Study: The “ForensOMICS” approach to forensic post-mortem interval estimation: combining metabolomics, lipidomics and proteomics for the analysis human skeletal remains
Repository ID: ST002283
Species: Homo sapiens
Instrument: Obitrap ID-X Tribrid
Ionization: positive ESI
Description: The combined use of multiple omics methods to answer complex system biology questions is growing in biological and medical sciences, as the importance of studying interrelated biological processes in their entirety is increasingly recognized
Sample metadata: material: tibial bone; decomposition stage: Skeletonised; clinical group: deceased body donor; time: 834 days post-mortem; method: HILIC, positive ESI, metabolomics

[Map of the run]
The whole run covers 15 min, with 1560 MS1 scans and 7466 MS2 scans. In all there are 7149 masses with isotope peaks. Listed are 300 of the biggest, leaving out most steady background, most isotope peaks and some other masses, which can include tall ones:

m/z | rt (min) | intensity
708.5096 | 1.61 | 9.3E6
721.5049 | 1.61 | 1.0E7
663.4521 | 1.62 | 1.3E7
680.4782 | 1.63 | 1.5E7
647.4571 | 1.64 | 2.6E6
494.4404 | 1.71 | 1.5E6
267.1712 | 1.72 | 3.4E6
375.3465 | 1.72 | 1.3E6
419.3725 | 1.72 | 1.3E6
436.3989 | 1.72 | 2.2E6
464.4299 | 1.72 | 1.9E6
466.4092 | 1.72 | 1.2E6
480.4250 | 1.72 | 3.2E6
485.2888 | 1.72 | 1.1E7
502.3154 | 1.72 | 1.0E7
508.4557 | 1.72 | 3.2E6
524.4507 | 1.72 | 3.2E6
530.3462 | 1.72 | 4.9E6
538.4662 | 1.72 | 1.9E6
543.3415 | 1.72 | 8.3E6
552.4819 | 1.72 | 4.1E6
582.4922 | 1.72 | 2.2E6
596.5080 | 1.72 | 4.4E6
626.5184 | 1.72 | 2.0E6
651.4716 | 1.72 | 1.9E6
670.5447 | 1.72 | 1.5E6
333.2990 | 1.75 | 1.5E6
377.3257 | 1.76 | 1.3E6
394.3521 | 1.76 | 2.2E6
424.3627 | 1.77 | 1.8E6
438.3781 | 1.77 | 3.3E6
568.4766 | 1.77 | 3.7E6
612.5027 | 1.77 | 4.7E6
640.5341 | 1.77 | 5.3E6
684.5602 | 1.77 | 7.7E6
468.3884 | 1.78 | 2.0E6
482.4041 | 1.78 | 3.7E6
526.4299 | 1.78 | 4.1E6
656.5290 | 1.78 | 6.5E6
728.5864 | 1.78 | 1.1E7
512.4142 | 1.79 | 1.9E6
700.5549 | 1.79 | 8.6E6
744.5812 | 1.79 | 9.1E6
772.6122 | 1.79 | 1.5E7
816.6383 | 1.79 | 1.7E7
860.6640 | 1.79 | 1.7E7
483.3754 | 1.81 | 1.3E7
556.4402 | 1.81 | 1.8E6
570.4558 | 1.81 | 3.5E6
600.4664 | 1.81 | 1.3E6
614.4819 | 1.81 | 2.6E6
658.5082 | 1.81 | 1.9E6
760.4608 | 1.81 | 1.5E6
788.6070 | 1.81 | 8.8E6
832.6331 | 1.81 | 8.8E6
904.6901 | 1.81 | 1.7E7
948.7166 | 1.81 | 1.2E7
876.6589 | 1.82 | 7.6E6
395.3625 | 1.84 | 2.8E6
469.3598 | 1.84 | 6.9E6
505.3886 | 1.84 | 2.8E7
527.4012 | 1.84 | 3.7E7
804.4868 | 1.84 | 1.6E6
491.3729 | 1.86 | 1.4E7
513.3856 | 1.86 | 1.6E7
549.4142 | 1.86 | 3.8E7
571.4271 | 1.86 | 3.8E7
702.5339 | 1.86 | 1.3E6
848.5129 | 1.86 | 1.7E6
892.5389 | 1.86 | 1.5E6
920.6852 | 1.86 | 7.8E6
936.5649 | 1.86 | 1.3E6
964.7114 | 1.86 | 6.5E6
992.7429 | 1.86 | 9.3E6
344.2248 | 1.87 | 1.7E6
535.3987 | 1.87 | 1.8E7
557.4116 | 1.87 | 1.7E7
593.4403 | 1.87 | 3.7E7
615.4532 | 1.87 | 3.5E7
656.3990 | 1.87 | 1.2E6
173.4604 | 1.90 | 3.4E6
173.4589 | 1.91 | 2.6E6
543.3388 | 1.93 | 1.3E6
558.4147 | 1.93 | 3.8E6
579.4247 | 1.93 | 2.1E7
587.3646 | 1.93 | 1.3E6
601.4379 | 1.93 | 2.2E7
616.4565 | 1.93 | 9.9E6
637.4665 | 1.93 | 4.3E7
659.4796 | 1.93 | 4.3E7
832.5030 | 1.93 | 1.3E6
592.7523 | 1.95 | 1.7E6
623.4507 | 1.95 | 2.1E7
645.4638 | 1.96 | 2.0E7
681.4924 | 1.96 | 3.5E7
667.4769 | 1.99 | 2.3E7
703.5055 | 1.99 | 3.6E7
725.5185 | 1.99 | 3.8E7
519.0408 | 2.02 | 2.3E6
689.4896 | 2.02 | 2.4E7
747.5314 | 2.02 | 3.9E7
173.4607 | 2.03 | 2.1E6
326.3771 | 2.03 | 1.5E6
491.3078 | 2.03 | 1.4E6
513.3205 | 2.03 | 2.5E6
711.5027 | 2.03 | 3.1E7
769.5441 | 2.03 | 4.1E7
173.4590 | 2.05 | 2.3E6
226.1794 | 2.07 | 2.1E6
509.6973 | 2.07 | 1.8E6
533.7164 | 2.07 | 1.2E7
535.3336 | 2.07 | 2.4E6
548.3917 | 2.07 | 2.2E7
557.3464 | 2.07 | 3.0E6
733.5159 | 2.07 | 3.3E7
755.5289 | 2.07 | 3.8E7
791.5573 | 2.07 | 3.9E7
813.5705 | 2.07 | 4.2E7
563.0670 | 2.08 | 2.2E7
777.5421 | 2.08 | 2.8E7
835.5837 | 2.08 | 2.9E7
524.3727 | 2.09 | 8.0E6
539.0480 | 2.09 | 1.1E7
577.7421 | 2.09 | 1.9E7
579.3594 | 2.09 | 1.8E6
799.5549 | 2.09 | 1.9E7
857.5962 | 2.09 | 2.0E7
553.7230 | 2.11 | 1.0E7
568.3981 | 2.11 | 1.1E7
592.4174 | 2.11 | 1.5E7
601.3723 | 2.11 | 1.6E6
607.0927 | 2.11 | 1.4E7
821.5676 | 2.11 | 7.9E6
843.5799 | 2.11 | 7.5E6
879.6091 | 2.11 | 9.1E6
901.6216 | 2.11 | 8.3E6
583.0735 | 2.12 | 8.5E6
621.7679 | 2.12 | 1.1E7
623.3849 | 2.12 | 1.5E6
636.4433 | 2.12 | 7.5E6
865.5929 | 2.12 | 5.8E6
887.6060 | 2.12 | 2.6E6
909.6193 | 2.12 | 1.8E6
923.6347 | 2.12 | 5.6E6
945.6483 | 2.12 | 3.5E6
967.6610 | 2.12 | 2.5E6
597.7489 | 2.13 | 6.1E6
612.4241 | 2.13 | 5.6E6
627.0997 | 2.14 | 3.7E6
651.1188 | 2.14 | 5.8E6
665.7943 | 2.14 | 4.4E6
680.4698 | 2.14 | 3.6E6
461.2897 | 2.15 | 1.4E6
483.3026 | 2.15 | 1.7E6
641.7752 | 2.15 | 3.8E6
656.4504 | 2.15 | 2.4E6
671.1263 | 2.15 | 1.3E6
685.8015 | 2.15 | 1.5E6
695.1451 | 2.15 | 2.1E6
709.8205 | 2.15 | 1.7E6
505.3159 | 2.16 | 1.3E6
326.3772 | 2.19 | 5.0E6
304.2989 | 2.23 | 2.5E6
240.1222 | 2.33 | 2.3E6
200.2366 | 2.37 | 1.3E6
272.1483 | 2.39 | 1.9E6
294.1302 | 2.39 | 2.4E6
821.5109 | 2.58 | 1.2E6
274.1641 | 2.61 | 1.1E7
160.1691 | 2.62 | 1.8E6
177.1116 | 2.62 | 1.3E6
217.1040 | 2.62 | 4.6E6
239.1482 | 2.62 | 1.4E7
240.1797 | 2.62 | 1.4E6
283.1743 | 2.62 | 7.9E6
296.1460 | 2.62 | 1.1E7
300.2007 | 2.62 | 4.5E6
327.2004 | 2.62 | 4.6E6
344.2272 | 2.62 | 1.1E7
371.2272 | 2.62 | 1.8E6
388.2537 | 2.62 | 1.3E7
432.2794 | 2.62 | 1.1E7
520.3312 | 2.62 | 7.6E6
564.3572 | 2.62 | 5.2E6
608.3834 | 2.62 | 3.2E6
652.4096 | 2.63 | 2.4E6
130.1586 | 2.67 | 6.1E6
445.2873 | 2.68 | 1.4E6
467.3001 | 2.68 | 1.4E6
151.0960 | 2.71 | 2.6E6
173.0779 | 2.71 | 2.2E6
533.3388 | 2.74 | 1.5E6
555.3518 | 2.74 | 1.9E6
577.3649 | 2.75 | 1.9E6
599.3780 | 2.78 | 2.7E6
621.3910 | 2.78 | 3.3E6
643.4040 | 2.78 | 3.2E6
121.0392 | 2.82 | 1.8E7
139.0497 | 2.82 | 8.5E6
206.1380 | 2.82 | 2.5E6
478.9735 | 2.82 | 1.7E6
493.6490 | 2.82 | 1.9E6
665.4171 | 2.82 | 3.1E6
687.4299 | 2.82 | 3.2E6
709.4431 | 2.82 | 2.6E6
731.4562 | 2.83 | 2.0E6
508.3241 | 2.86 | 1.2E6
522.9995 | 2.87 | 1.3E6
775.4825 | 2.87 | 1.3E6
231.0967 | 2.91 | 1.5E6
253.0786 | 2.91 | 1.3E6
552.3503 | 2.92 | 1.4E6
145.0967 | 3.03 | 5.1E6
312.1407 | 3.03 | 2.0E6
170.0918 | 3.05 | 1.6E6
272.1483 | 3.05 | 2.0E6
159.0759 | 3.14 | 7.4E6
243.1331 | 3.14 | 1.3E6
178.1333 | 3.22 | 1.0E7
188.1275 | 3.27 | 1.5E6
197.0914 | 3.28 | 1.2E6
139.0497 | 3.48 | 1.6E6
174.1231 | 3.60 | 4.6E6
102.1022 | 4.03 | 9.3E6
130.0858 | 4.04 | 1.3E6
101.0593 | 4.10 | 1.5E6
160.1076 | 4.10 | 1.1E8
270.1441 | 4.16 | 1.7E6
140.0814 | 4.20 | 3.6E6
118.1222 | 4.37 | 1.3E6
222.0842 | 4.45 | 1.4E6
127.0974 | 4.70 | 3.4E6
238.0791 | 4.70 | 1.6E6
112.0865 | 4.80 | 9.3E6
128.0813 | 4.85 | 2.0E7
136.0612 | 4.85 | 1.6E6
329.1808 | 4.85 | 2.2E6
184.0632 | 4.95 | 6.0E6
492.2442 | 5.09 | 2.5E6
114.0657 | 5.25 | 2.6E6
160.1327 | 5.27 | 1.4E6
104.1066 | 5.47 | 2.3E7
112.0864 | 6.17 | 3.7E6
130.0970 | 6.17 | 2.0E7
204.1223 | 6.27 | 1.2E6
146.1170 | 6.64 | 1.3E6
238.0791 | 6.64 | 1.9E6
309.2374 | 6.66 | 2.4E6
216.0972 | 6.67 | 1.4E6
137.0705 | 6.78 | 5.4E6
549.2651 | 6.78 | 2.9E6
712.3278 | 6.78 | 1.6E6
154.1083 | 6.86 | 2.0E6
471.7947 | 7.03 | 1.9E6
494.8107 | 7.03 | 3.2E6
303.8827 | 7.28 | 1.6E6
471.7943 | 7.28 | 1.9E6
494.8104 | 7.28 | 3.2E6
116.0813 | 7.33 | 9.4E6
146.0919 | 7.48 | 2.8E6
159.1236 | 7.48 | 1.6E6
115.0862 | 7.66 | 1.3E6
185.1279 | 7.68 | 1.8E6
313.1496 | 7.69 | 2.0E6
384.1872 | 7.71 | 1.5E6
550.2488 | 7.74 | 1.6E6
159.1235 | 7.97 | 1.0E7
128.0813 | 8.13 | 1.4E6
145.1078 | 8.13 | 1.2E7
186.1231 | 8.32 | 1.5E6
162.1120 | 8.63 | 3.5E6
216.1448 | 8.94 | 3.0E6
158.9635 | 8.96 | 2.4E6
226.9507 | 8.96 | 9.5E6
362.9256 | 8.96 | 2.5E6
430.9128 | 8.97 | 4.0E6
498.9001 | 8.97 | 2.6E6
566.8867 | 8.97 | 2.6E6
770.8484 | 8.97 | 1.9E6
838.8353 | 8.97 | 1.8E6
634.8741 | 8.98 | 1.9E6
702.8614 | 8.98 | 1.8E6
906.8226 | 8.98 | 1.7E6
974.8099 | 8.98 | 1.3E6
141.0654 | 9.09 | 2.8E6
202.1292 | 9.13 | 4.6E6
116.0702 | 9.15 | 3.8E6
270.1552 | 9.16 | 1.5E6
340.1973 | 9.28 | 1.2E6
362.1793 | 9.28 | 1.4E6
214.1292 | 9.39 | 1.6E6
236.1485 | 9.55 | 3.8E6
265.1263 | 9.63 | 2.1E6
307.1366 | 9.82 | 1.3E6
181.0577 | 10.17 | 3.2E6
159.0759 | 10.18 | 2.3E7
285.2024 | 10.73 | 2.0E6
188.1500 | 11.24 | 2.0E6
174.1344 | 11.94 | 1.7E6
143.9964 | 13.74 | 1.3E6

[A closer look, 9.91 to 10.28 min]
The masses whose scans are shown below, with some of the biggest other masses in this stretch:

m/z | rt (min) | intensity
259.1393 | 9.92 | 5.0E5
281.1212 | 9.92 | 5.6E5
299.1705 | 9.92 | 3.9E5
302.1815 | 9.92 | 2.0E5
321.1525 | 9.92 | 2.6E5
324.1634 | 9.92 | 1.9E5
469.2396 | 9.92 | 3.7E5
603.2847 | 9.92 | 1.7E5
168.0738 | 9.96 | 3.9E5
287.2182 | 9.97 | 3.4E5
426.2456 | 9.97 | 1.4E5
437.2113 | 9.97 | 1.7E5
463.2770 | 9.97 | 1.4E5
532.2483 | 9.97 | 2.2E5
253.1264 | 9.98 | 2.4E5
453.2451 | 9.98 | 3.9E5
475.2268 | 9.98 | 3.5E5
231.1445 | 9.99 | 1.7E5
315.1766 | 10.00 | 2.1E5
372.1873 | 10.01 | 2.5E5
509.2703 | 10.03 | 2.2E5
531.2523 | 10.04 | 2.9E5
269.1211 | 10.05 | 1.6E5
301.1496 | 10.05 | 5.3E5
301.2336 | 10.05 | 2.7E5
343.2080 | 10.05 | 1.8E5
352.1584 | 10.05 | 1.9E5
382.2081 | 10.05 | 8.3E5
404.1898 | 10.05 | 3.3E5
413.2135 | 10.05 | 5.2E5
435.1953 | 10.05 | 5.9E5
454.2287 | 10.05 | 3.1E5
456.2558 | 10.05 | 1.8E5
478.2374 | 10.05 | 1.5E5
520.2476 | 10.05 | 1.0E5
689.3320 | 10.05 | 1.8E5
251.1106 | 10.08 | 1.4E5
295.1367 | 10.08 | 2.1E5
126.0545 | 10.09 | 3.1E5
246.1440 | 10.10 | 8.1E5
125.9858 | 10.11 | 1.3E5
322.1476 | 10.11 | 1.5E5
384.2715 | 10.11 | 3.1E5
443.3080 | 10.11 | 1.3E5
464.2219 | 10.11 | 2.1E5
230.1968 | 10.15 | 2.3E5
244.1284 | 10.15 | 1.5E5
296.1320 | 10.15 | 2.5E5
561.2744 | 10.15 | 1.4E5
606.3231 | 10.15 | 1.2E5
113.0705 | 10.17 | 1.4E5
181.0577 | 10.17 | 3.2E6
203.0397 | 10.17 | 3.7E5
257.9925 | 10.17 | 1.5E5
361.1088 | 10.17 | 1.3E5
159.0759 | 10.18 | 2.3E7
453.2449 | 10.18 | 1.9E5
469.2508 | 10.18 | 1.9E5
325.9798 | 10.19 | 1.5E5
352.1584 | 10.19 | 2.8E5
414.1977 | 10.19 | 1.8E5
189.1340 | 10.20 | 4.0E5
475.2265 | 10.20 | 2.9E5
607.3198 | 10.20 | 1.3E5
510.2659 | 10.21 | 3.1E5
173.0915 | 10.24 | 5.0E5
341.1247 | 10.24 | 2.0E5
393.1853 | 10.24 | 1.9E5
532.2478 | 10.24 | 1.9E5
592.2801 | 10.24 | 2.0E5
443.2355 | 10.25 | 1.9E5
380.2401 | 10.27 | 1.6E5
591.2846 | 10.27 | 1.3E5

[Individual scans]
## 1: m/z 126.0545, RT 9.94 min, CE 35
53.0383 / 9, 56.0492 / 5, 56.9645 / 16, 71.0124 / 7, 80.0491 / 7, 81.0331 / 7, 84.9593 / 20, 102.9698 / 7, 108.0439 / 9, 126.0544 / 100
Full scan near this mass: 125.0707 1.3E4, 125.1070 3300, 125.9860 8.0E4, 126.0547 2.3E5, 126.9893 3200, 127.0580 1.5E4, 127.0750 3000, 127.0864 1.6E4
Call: Likely formula C6H7NO2 ([M+H]+, ion C6H8NO2+).
Ranked candidates for C6H7NO2 [M+H]+: 0.09 7-methyl-4H-1,4-oxazepin-5-one, CC1=CC(=O)NC=CO1 | 0.06 2-methyl-4H-1,4-oxazepin-5-one, CC1=CNC(=O)C=CO1 | 0.04 Cc1occc(=O)c1N (in silico) | 0.03 2-methyl-1,4-oxazepin-6-ol, CC1=CN=CC(O)=CO1 | 0.03 Cc1c(N)occc1=O (in silico) | 0.75 not listed
Peak assignments: 53.0383 C4H5+ loss of C2H3NO2 | 56.0492 C3H6N+ loss of C3H2O2 | 71.0124 C3H3O2+ loss of C3H5N | 80.0491 C5H6N+ loss of CH2O2 | 81.0331 C5H5O+ loss of CH3NO | 108.0439 C6H6NO+ loss of H2O | 126.0544 C6H8NO2+ precursor

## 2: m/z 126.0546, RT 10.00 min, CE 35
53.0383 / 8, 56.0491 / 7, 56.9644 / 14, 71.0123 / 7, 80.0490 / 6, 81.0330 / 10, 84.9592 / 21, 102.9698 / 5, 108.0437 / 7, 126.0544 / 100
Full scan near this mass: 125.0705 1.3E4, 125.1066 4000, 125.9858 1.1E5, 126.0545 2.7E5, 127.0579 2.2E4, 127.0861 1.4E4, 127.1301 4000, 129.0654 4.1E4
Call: Likely formula C6H7NO2 ([M+H]+, ion C6H8NO2+).
Ranked candidates for C6H7NO2 [M+H]+: 0.09 7-methyl-4H-1,4-oxazepin-5-one, CC1=CC(=O)NC=CO1 | 0.06 2-methyl-4H-1,4-oxazepin-5-one, CC1=CNC(=O)C=CO1 | 0.04 Cc1occc(=O)c1N (in silico) | 0.03 2-methyl-1,4-oxazepin-6-ol, CC1=CN=CC(O)=CO1 | 0.03 Cc1c(N)occc1=O (in silico) | 0.75 not listed
Peak assignments: 53.0383 C4H5+ loss of C2H3NO2 | 56.0491 C3H6N+ loss of C3H2O2 | 71.0123 C3H3O2+ loss of C3H5N | 80.0490 C5H6N+ loss of CH2O2 | 81.0330 C5H5O+ loss of CH3NO | 108.0437 C6H6NO+ loss of H2O | 126.0544 C6H8NO2+ precursor

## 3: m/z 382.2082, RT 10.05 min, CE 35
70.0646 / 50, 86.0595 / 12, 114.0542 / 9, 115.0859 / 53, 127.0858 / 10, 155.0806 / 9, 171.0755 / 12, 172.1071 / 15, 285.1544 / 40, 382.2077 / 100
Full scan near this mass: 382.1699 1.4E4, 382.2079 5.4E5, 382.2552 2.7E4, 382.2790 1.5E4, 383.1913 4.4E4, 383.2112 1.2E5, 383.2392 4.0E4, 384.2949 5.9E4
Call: Likely formula C17H27N5O5 ([M+H]+, ion C17H28N5O5+).
Ranked candidates for C17H27N5O5 [M+H]+: 0.16 NC(=O)C1CCCN1C(=O)CNC(=O)C1CC(O)CN1C(=O)C1CCCN1 (in silico) | 0.84 not listed
Peak assignments: 70.0646 C4H8N+ | 86.0595 C4H8NO+ | 114.0542 C5H8NO2+ | 115.0859 C5H11N2O+ | 127.0858 C6H11N2O+ | 155.0806 C7H11N2O2+ | 171.0755 C7H11N2O3+ | 172.1071 C7H14N3O2+ | 285.1544 C12H21N4O4+ loss of C5H7NO | 382.2077 C17H28N5O5+ precursor

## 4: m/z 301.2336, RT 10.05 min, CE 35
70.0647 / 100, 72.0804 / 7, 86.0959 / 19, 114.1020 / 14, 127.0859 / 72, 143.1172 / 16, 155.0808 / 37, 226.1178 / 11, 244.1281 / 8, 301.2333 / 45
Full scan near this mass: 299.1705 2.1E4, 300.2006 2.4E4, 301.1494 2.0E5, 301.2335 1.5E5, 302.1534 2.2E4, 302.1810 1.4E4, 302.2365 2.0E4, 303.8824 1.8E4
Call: Formula: undetermined. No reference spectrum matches. The spectrum may be mixed.

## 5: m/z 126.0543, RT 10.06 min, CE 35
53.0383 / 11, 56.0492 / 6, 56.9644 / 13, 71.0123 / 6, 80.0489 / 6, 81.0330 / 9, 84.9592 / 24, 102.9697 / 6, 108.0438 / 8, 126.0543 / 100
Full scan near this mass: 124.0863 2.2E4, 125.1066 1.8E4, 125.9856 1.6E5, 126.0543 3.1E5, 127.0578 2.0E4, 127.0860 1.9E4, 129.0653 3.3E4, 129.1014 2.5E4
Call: Likely formula C6H7NO2 ([M+H]+, ion C6H8NO2+).
Ranked candidates for C6H7NO2 [M+H]+: 0.09 7-methyl-4H-1,4-oxazepin-5-one, CC1=CC(=O)NC=CO1 | 0.06 2-methyl-4H-1,4-oxazepin-5-one, CC1=CNC(=O)C=CO1 | 0.04 Cc1occc(=O)c1N (in silico) | 0.03 2-methyl-1,4-oxazepin-6-ol, CC1=CN=CC(O)=CO1 | 0.03 Cc1c(N)occc1=O (in silico) | 0.75 not listed
Peak assignments: 53.0383 C4H5+ loss of C2H3NO2 | 56.0492 C3H6N+ loss of C3H2O2 | 71.0123 C3H3O2+ loss of C3H5N | 80.0489 C5H6N+ loss of CH2O2 | 81.0330 C5H5O+ loss of CH3NO | 108.0438 C6H6NO+ loss of H2O | 126.0543 C6H8NO2+ precursor

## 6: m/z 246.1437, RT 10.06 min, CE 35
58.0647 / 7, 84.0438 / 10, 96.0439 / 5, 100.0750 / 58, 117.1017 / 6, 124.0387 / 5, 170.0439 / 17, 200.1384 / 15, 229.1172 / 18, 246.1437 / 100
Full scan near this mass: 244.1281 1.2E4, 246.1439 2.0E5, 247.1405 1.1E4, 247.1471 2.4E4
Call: The ion is C10H20N3O4+.
Peak assignments: 58.0647 C3H8N+ | 84.0438 C4H6NO+ | 96.0439 C5H6NO+ | 100.0750 C5H10NO+ | 117.1017 C5H13N2O+ | 124.0387 C6H6NO2+ | 200.1384 C9H18N3O2+ loss of CH2O2 | 229.1172 C10H17N2O4+ loss of NH3 | 246.1437 C10H20N3O4+ precursor

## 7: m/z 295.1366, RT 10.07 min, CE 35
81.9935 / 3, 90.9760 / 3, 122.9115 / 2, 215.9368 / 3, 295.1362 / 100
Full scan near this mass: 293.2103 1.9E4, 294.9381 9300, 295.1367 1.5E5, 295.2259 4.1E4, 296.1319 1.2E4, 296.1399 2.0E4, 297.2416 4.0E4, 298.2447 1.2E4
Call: Best ion formula, uncertain: C11H20N4NaO4+. This ion alone may not settle the call.

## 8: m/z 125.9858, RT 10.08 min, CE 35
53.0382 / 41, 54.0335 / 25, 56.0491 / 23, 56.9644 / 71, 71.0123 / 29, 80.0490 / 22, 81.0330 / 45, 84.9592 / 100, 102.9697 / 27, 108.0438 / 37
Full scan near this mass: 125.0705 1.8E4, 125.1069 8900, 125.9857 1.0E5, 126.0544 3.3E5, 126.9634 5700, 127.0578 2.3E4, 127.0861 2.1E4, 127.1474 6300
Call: Formula: undetermined. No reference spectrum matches. The spectrum may be mixed.

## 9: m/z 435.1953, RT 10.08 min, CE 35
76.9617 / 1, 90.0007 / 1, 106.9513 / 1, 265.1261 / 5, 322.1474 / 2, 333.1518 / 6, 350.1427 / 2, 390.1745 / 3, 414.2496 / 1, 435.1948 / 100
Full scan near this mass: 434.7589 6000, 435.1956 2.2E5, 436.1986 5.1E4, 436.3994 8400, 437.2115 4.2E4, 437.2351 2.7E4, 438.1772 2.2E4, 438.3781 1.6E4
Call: Likely formula C17H28N6O6 ([M+Na]+, ion C17H28N6NaO6+). This ion alone may not settle the call.
Peak assignments: 265.1261 C10H18N4NaO3+ | 322.1474 C12H21N5NaO4+ | 333.1518 C14H22N4NaO4+ | 435.1948 C17H28N6NaO6+ precursor

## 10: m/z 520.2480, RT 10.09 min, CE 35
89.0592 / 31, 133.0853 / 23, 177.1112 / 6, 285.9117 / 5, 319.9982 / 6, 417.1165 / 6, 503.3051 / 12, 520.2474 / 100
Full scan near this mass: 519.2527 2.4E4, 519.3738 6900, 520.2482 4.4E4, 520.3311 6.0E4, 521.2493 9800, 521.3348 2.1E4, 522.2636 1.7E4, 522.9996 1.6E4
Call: Formula: undetermined. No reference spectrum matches. The spectrum may be mixed.

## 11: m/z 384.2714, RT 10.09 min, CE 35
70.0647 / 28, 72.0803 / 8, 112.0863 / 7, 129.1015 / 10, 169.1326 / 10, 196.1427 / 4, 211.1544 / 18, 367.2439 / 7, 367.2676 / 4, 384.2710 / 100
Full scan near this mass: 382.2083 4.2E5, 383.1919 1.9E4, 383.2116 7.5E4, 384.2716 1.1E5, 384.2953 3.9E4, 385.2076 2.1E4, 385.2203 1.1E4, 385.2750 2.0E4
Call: Losses from the precursor: NH3 to 367.2439. Formula: undetermined. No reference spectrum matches.

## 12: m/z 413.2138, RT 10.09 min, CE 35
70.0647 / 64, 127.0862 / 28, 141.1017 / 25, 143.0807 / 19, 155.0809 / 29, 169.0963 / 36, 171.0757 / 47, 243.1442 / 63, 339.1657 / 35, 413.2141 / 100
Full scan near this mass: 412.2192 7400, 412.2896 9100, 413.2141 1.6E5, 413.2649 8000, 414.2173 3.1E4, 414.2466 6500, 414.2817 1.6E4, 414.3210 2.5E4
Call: Comes out with scan 9, and together they fit one molecule, C17H28N6O6, as [M+Na]+ there and [M+H]+ here. So this ion is probably C17H29N6O6+.
Peak assignments: 70.0647 C4H8N+ | 127.0862 C6H11N2O+ | 141.1017 C7H13N2O+ | 143.0807 C6H11N2O2+ | 155.0809 C7H11N2O2+ | 169.0963 C8H13N2O2+ | 171.0757 C7H11N2O3+ | 243.1442 C10H19N4O3+ | 413.2141 C17H29N6O6+ precursor

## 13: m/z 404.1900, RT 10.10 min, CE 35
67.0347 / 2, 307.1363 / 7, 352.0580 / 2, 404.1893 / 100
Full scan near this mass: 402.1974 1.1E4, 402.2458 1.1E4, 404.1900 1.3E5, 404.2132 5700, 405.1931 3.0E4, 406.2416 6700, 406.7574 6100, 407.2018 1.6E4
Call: Appears at about the same time as scan 3, and together they fit one molecule, C17H27N5O5, as [M+H]+ there and [M+Na]+ here. The ion is then C17H27N5NaO5+.
Peak assignments: 307.1363 C12H20N4NaO4+ loss of C5H7NO | 404.1893 C17H27N5NaO5+ precursor

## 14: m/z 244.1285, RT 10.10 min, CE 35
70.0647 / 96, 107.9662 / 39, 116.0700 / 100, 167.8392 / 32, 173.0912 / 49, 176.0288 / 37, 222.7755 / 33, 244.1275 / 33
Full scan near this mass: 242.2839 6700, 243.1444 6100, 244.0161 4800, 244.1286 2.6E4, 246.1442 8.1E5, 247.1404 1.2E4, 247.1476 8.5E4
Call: [M+H]+ of C10H17N3O4; a weak lead is alanylglycyl-proline, CC(N)C(=O)NCC(=O)N1CCCC1C(=O)O or something close to it.
Peak assignments: 70.0647 C4H8N+ | 116.0700 C5H10NO2+ | 173.0912 C7H13N2O3+ loss of C3H5NO | 244.1275 C10H18N3O4+ precursor

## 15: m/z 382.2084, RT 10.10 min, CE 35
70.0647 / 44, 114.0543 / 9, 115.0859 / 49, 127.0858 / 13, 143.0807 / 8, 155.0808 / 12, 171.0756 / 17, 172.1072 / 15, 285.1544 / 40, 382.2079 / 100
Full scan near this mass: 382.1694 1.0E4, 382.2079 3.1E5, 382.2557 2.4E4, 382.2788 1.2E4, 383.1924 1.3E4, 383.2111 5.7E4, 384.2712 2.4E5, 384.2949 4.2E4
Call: Likely formula C17H27N5O5 ([M+H]+, ion C17H28N5O5+).
Ranked candidates for C17H27N5O5 [M+H]+: 0.16 NC(=O)C1CCCN1C(=O)CNC(=O)C1CC(O)CN1C(=O)C1CCCN1 (in silico) | 0.84 not listed
Peak assignments: 70.0647 C4H8N+ | 114.0543 C5H8NO2+ | 115.0859 C5H11N2O+ | 127.0858 C6H11N2O+ | 143.0807 C6H11N2O2+ | 155.0808 C7H11N2O2+ | 171.0756 C7H11N2O3+ | 172.1072 C7H14N3O2+ | 285.1544 C12H21N4O4+ loss of C5H7NO | 382.2079 C17H28N5O5+ precursor

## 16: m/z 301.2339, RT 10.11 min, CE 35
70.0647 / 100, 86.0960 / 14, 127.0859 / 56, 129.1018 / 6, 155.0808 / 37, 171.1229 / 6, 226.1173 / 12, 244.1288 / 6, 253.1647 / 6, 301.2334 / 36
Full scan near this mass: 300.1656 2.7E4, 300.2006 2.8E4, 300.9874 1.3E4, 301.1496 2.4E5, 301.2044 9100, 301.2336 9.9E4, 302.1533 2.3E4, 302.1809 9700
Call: Formula: undetermined. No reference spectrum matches. The spectrum may be mixed.

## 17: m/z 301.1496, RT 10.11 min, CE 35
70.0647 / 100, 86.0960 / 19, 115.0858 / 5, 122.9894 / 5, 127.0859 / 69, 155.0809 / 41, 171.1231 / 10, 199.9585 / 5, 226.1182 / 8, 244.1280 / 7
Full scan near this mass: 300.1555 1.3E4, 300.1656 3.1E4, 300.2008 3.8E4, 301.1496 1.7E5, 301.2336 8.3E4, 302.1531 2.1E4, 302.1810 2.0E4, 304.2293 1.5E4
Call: Likely formula C12H20N4O5 ([M+H]+, ion C12H21N4O5+).
Ranked candidates for C12H20N4O5 [M+H]+: 0.14 CC(NC(=O)C1CCCN1C(=O)CN)C(=O)NCC(=O)O (in silico) | 0.86 not listed
Peak assignments: 70.0647 C4H8N+ | 86.0960 C5H12N+ | 115.0858 C5H11N2O+ | 127.0859 C6H11N2O+ | 155.0809 C7H11N2O2+ | 171.1231 C7H15N4O+ | 226.1182 C10H16N3O3+ loss of C2H5NO2 | 244.1280 C10H18N3O4+ loss of C2H3NO

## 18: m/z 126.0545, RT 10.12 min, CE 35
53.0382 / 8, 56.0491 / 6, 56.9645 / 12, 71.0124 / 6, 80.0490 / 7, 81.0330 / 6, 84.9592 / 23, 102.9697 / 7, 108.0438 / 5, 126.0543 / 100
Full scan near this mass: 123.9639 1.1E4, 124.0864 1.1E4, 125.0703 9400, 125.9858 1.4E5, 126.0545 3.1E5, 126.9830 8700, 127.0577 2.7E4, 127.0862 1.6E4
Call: Likely formula C6H7NO2 ([M+H]+, ion C6H8NO2+).
Ranked candidates for C6H7NO2 [M+H]+: 0.09 7-methyl-4H-1,4-oxazepin-5-one, CC1=CC(=O)NC=CO1 | 0.06 2-methyl-4H-1,4-oxazepin-5-one, CC1=CNC(=O)C=CO1 | 0.04 Cc1occc(=O)c1N (in silico) | 0.03 2-methyl-1,4-oxazepin-6-ol, CC1=CN=CC(O)=CO1 | 0.03 Cc1c(N)occc1=O (in silico) | 0.75 not listed
Peak assignments: 53.0382 C4H5+ loss of C2H3NO2 | 56.0491 C3H6N+ loss of C3H2O2 | 71.0124 C3H3O2+ loss of C3H5N | 80.0490 C5H6N+ loss of CH2O2 | 81.0330 C5H5O+ loss of CH3NO | 108.0438 C6H6NO+ loss of H2O | 126.0543 C6H8NO2+ precursor

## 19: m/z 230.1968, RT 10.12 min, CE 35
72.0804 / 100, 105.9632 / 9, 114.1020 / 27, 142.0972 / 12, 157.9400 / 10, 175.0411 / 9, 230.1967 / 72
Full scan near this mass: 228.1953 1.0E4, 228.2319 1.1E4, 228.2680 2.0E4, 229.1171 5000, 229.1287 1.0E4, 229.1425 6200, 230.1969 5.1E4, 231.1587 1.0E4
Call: Likely formula C10H23N5O ([M+H]+, ion C10H24N5O+). Likely class: Carboxylic acids and derivatives.
Ranked candidates for C10H23N5O [M+H]+: 0.15 CC(C)C(N)C(=O)NCCCCNC(=N)N (in silico) | 0.04 CC(C)C(NC(=O)C(N)CCCN)C(=N)N | 0.03 N=C(NCCCCN)NCCCCNC=O (in silico) | 0.78 not listed
Peak assignments: 72.0804 C4H10N+ | 114.1020 C5H12N3+ | 142.0972 C6H12N3O+ loss of C4H12N2 | 230.1967 C10H24N5O+ precursor

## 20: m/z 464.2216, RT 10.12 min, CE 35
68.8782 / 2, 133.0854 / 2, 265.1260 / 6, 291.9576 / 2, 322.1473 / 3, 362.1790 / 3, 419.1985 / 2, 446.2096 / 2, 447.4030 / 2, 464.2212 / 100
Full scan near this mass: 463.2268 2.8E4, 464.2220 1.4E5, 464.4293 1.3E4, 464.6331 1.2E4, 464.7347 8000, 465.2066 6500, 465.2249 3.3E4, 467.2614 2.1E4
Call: Losses from the precursor: H2O to 446.2096, CH3NO to 419.1985. Formula: undetermined. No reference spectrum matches.

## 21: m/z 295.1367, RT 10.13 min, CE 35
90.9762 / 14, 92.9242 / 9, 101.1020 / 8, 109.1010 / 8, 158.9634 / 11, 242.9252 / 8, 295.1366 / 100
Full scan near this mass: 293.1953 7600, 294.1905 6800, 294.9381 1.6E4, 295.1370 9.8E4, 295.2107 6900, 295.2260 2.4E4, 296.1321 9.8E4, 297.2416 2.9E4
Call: Best ion formula, uncertain: C11H20N4NaO4+. This ion alone may not settle the call.

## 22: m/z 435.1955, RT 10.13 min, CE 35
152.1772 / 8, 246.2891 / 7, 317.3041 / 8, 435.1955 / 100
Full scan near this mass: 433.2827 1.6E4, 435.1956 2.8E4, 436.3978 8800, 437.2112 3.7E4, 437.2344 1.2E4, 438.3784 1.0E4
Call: Best ion formula, uncertain: C17H28N6NaO6+. This ion alone may not settle the call.

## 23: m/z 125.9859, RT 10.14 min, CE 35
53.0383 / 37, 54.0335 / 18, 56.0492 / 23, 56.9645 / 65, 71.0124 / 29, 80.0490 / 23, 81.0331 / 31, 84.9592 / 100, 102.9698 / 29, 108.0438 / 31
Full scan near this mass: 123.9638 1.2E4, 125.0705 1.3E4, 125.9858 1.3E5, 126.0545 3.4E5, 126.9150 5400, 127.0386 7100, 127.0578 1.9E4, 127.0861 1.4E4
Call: Formula: undetermined. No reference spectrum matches. The spectrum may be mixed.

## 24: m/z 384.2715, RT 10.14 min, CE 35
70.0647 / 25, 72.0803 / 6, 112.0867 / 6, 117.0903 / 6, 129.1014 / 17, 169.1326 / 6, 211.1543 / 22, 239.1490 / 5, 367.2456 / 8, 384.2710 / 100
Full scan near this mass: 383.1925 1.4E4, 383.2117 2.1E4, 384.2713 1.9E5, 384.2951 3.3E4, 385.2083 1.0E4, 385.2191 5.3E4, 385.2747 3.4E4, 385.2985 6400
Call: Losses from the precursor: NH3 to 367.2456. Formula: undetermined. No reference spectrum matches.

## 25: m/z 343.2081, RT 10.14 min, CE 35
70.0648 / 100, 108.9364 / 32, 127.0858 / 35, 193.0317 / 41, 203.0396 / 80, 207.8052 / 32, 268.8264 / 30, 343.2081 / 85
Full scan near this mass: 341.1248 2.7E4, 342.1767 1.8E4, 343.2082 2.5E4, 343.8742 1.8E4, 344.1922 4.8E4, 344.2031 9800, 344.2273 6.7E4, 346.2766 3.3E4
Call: Best ion formula, uncertain: C14H27N6O4+. This scan alone may not settle the call.

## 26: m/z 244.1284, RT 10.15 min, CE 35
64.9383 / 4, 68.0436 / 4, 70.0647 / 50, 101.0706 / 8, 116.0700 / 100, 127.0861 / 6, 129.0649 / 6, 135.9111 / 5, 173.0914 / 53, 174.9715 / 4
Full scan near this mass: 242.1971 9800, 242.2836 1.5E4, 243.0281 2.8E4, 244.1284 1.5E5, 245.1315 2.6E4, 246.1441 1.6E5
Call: The ion is C10H18N3O4+.
Peak assignments: 70.0647 C4H8N+ | 101.0706 C4H9N2O+ | 116.0700 C5H10NO2+ | 127.0861 C6H11N2O+ | 129.0649 C5H9N2O2+ | 173.0914 C7H13N2O3+ loss of C3H5NO

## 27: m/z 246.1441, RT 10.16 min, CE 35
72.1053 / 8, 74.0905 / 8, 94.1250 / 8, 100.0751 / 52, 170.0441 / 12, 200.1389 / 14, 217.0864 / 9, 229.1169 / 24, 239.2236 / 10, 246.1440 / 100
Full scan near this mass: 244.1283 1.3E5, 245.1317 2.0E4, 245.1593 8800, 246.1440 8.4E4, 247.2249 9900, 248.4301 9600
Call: Best ion formula, uncertain: C10H20N3O4+. This scan alone may not settle the call.
Peak assignments: 100.0751 C5H10NO+ | 200.1389 C9H18N3O2+ loss of CH2O2 | 229.1169 C10H17N2O4+ loss of NH3 | 246.1440 C10H20N3O4+ precursor

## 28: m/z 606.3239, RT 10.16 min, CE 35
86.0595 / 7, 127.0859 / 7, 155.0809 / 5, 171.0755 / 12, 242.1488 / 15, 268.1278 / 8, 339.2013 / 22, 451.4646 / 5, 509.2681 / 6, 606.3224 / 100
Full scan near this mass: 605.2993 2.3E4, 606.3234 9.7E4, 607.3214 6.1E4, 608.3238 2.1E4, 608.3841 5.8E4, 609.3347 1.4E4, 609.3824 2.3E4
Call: Formula: undetermined. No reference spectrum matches.

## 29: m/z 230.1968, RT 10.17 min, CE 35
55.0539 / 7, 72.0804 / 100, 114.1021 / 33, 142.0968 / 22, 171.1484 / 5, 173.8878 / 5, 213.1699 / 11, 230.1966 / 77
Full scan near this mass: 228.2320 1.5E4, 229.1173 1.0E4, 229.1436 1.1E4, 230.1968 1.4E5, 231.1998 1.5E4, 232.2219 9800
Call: Likely formula C10H23N5O ([M+H]+, ion C10H24N5O+). Likely class: Carboxylic acids and derivatives.
Ranked candidates for C10H23N5O [M+H]+: 0.15 CC(C)C(N)C(=O)NCCCCNC(=N)N (in silico) | 0.04 CC(C)C(NC(=O)C(N)CCCN)C(=N)N | 0.03 N=C(NCCCCN)NCCCCNC=O (in silico) | 0.78 not listed
Peak assignments: 55.0539 C4H7+ | 72.0804 C4H10N+ | 114.1021 C5H12N3+ | 142.0968 C6H12N3O+ loss of C4H12N2 | 171.1484 C9H19N2O+ loss of CH5N3 | 213.1699 C10H21N4O+ loss of NH3 | 230.1966 C10H24N5O+ precursor

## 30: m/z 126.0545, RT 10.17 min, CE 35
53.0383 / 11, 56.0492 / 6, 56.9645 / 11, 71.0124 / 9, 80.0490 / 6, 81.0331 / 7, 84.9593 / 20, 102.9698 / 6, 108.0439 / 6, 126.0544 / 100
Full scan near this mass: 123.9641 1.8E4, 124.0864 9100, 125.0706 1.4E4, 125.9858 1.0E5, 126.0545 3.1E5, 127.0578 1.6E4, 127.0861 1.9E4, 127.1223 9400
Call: Likely formula C6H7NO2 ([M+H]+, ion C6H8NO2+).
Ranked candidates for C6H7NO2 [M+H]+: 0.09 7-methyl-4H-1,4-oxazepin-5-one, CC1=CC(=O)NC=CO1 | 0.06 2-methyl-4H-1,4-oxazepin-5-one, CC1=CNC(=O)C=CO1 | 0.04 Cc1occc(=O)c1N (in silico) | 0.03 2-methyl-1,4-oxazepin-6-ol, CC1=CN=CC(O)=CO1 | 0.03 Cc1c(N)occc1=O (in silico) | 0.75 not listed
Peak assignments: 53.0383 C4H5+ loss of C2H3NO2 | 56.0492 C3H6N+ loss of C3H2O2 | 71.0124 C3H3O2+ loss of C3H5N | 80.0490 C5H6N+ loss of CH2O2 | 81.0331 C5H5O+ loss of CH3NO | 108.0439 C6H6NO+ loss of H2O | 126.0544 C6H8NO2+ precursor

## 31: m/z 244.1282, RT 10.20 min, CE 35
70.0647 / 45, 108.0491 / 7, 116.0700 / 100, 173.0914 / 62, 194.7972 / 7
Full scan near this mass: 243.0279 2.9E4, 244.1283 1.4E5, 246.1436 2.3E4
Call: [M+H]+ of C10H17N3O4; a weak lead is alanylglycyl-proline, CC(N)C(=O)NCC(=O)N1CCCC1C(=O)O or something close to it.
Peak assignments: 70.0647 C4H8N+ | 116.0700 C5H10NO2+ | 173.0914 C7H13N2O3+ loss of C3H5NO

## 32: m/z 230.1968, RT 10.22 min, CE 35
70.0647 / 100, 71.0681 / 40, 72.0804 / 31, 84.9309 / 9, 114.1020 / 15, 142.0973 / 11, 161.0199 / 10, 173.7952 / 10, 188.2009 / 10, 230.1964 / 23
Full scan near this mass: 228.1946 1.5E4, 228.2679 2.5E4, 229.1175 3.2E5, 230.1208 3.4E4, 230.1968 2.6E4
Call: Likely formula C10H23N5O ([M+H]+, ion C10H24N5O+). This scan alone may not settle the call. The spectrum may be mixed.
Ranked candidates for C10H23N5O [M+H]+: 0.14 CC(C)C(N)C(=O)NCCCCNC(=N)N (in silico) | 0.04 CC(C)C(NC(=O)C(N)CCCN)C(=N)N | 0.03 N=C(NCCCCN)NCCCCNC=O (in silico) | 0.79 not listed
Peak assignments: 70.0647 C4H8N+ | 72.0804 C4H10N+ | 114.1020 C5H12N3+ | 142.0973 C6H12N3O+ loss of C4H12N2 | 230.1964 C10H24N5O+ precursor

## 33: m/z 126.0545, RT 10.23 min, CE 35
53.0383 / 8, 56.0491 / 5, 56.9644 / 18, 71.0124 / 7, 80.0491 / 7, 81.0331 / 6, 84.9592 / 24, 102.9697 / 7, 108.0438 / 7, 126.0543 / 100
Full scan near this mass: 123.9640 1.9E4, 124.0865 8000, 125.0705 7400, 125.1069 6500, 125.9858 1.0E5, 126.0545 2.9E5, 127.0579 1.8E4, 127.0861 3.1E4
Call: Likely formula C6H7NO2 ([M+H]+, ion C6H8NO2+).
Ranked candidates for C6H7NO2 [M+H]+: 0.09 7-methyl-4H-1,4-oxazepin-5-one, CC1=CC(=O)NC=CO1 | 0.06 2-methyl-4H-1,4-oxazepin-5-one, CC1=CNC(=O)C=CO1 | 0.04 Cc1occc(=O)c1N (in silico) | 0.03 2-methyl-1,4-oxazepin-6-ol, CC1=CN=CC(O)=CO1 | 0.03 Cc1c(N)occc1=O (in silico) | 0.75 not listed
Peak assignments: 53.0383 C4H5+ loss of C2H3NO2 | 56.0491 C3H6N+ loss of C3H2O2 | 71.0124 C3H3O2+ loss of C3H5N | 80.0491 C5H6N+ loss of CH2O2 | 81.0331 C5H5O+ loss of CH3NO | 108.0438 C6H6NO+ loss of H2O | 126.0543 C6H8NO2+ precursor

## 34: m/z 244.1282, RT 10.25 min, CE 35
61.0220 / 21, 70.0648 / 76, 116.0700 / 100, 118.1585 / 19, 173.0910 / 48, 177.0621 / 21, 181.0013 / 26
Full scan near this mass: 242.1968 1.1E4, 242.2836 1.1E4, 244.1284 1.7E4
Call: [M+H]+ of C10H17N3O4; a weak lead is alanylglycyl-proline, CC(N)C(=O)NCC(=O)N1CCCC1C(=O)O or something close to it.
Peak assignments: 70.0648 C4H8N+ | 116.0700 C5H10NO2+ | 173.0910 C7H13N2O3+ loss of C3H5NO

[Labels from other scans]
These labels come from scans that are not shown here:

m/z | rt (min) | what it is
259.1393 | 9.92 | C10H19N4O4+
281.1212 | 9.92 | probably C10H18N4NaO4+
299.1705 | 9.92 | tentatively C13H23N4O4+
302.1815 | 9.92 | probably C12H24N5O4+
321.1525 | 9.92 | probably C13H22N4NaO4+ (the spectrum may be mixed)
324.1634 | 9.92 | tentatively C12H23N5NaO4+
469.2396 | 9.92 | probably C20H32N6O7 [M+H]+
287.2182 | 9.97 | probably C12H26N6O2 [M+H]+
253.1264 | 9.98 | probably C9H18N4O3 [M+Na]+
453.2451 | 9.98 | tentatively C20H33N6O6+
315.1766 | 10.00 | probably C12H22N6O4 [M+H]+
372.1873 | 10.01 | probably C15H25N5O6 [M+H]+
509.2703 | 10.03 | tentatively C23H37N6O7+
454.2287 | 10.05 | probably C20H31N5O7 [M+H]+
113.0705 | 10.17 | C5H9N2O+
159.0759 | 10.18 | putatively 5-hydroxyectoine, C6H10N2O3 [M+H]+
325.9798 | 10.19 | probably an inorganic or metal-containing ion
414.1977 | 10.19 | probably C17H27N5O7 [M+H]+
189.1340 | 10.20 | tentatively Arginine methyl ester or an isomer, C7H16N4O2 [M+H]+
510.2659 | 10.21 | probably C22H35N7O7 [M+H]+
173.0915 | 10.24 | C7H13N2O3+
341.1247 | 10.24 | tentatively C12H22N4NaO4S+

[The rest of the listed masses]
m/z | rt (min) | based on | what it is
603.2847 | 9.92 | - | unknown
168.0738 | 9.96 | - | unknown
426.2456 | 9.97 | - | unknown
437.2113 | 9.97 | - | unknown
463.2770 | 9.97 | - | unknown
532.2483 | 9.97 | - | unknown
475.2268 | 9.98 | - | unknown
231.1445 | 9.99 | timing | probably [M+H]+ of the molecule that gives 253.1264 (C9H18N4O3)
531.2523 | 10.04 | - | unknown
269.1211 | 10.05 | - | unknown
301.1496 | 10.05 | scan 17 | probably C12H20N4O5 [M+H]+
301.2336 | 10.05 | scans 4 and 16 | unknown
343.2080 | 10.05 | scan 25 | tentatively C14H27N6O4+
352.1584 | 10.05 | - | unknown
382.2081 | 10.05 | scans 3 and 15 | probably C17H27N5O5 [M+H]+
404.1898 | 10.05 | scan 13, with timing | probably [M+Na]+ of the molecule that gives 382.2081 (C17H27N5O5)
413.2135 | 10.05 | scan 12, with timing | probably [M+H]+ of the molecule that gives 435.1953 (C17H28N6O6)
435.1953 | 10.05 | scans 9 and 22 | probably C17H28N6O6 [M+Na]+
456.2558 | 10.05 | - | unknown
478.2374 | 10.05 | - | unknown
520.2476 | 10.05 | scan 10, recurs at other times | unknown (perhaps background, or a peak's tail)
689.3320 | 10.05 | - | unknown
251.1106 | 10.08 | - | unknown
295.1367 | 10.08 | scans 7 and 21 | tentatively C11H20N4NaO4+
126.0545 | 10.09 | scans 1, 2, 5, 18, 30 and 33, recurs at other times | probably C6H7NO2 [M+H]+ (perhaps background, or a peak's tail)
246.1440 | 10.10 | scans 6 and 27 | C10H20N3O4+
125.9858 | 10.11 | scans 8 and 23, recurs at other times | unknown (perhaps background, or a peak's tail)
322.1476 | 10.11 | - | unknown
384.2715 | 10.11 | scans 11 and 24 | unknown
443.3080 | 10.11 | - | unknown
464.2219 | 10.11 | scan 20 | unknown
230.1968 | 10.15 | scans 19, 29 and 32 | probably C10H23N5O [M+H]+
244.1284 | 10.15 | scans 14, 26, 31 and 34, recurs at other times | tentatively alanylglycyl-proline or an isomer, C10H17N3O4 [M+H]+ (perhaps background, or a peak's tail)
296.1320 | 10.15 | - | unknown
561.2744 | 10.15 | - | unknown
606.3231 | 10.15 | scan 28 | unknown
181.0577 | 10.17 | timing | probably [M+Na]+ of the molecule that gives 159.0759 (putatively 5-hydroxyectoine)
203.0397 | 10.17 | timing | probably [M+2Na-H]+ of the molecule that gives 159.0759 (putatively 5-hydroxyectoine)
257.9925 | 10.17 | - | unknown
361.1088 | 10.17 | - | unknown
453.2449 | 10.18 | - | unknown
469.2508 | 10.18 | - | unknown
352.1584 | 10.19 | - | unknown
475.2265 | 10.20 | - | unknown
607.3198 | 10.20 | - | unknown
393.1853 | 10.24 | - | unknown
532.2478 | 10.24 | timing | probably [M+Na]+ of the molecule that gives 510.2659 (C22H35N7O7)
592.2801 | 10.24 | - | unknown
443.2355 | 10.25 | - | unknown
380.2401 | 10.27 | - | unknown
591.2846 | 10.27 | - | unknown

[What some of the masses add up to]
- At 9.98 min, 2 masses probably come from one molecule, C9H18N4O3: 253.1264 [M+Na]+ and 231.1445 [M+H]+.
- At 10.05 min, 2 masses probably come from one molecule, C17H27N5O5: 382.2081 [M+H]+ and 404.1898 [M+Na]+.
- At 10.05 min, 2 masses probably come from one molecule, C17H28N6O6: 435.1953 [M+Na]+ and 413.2135 [M+H]+.
- At 10.18 min, 3 masses probably come from one molecule, putatively 5-hydroxyectoine (C6H10N2O3): 159.0759 [M+H]+, 181.0577 [M+Na]+ and 203.0397 [M+2Na-H]+.
- At 10.21 min, 2 masses probably come from one molecule, C22H35N7O7: 510.2659 [M+H]+ and 532.2478 [M+Na]+.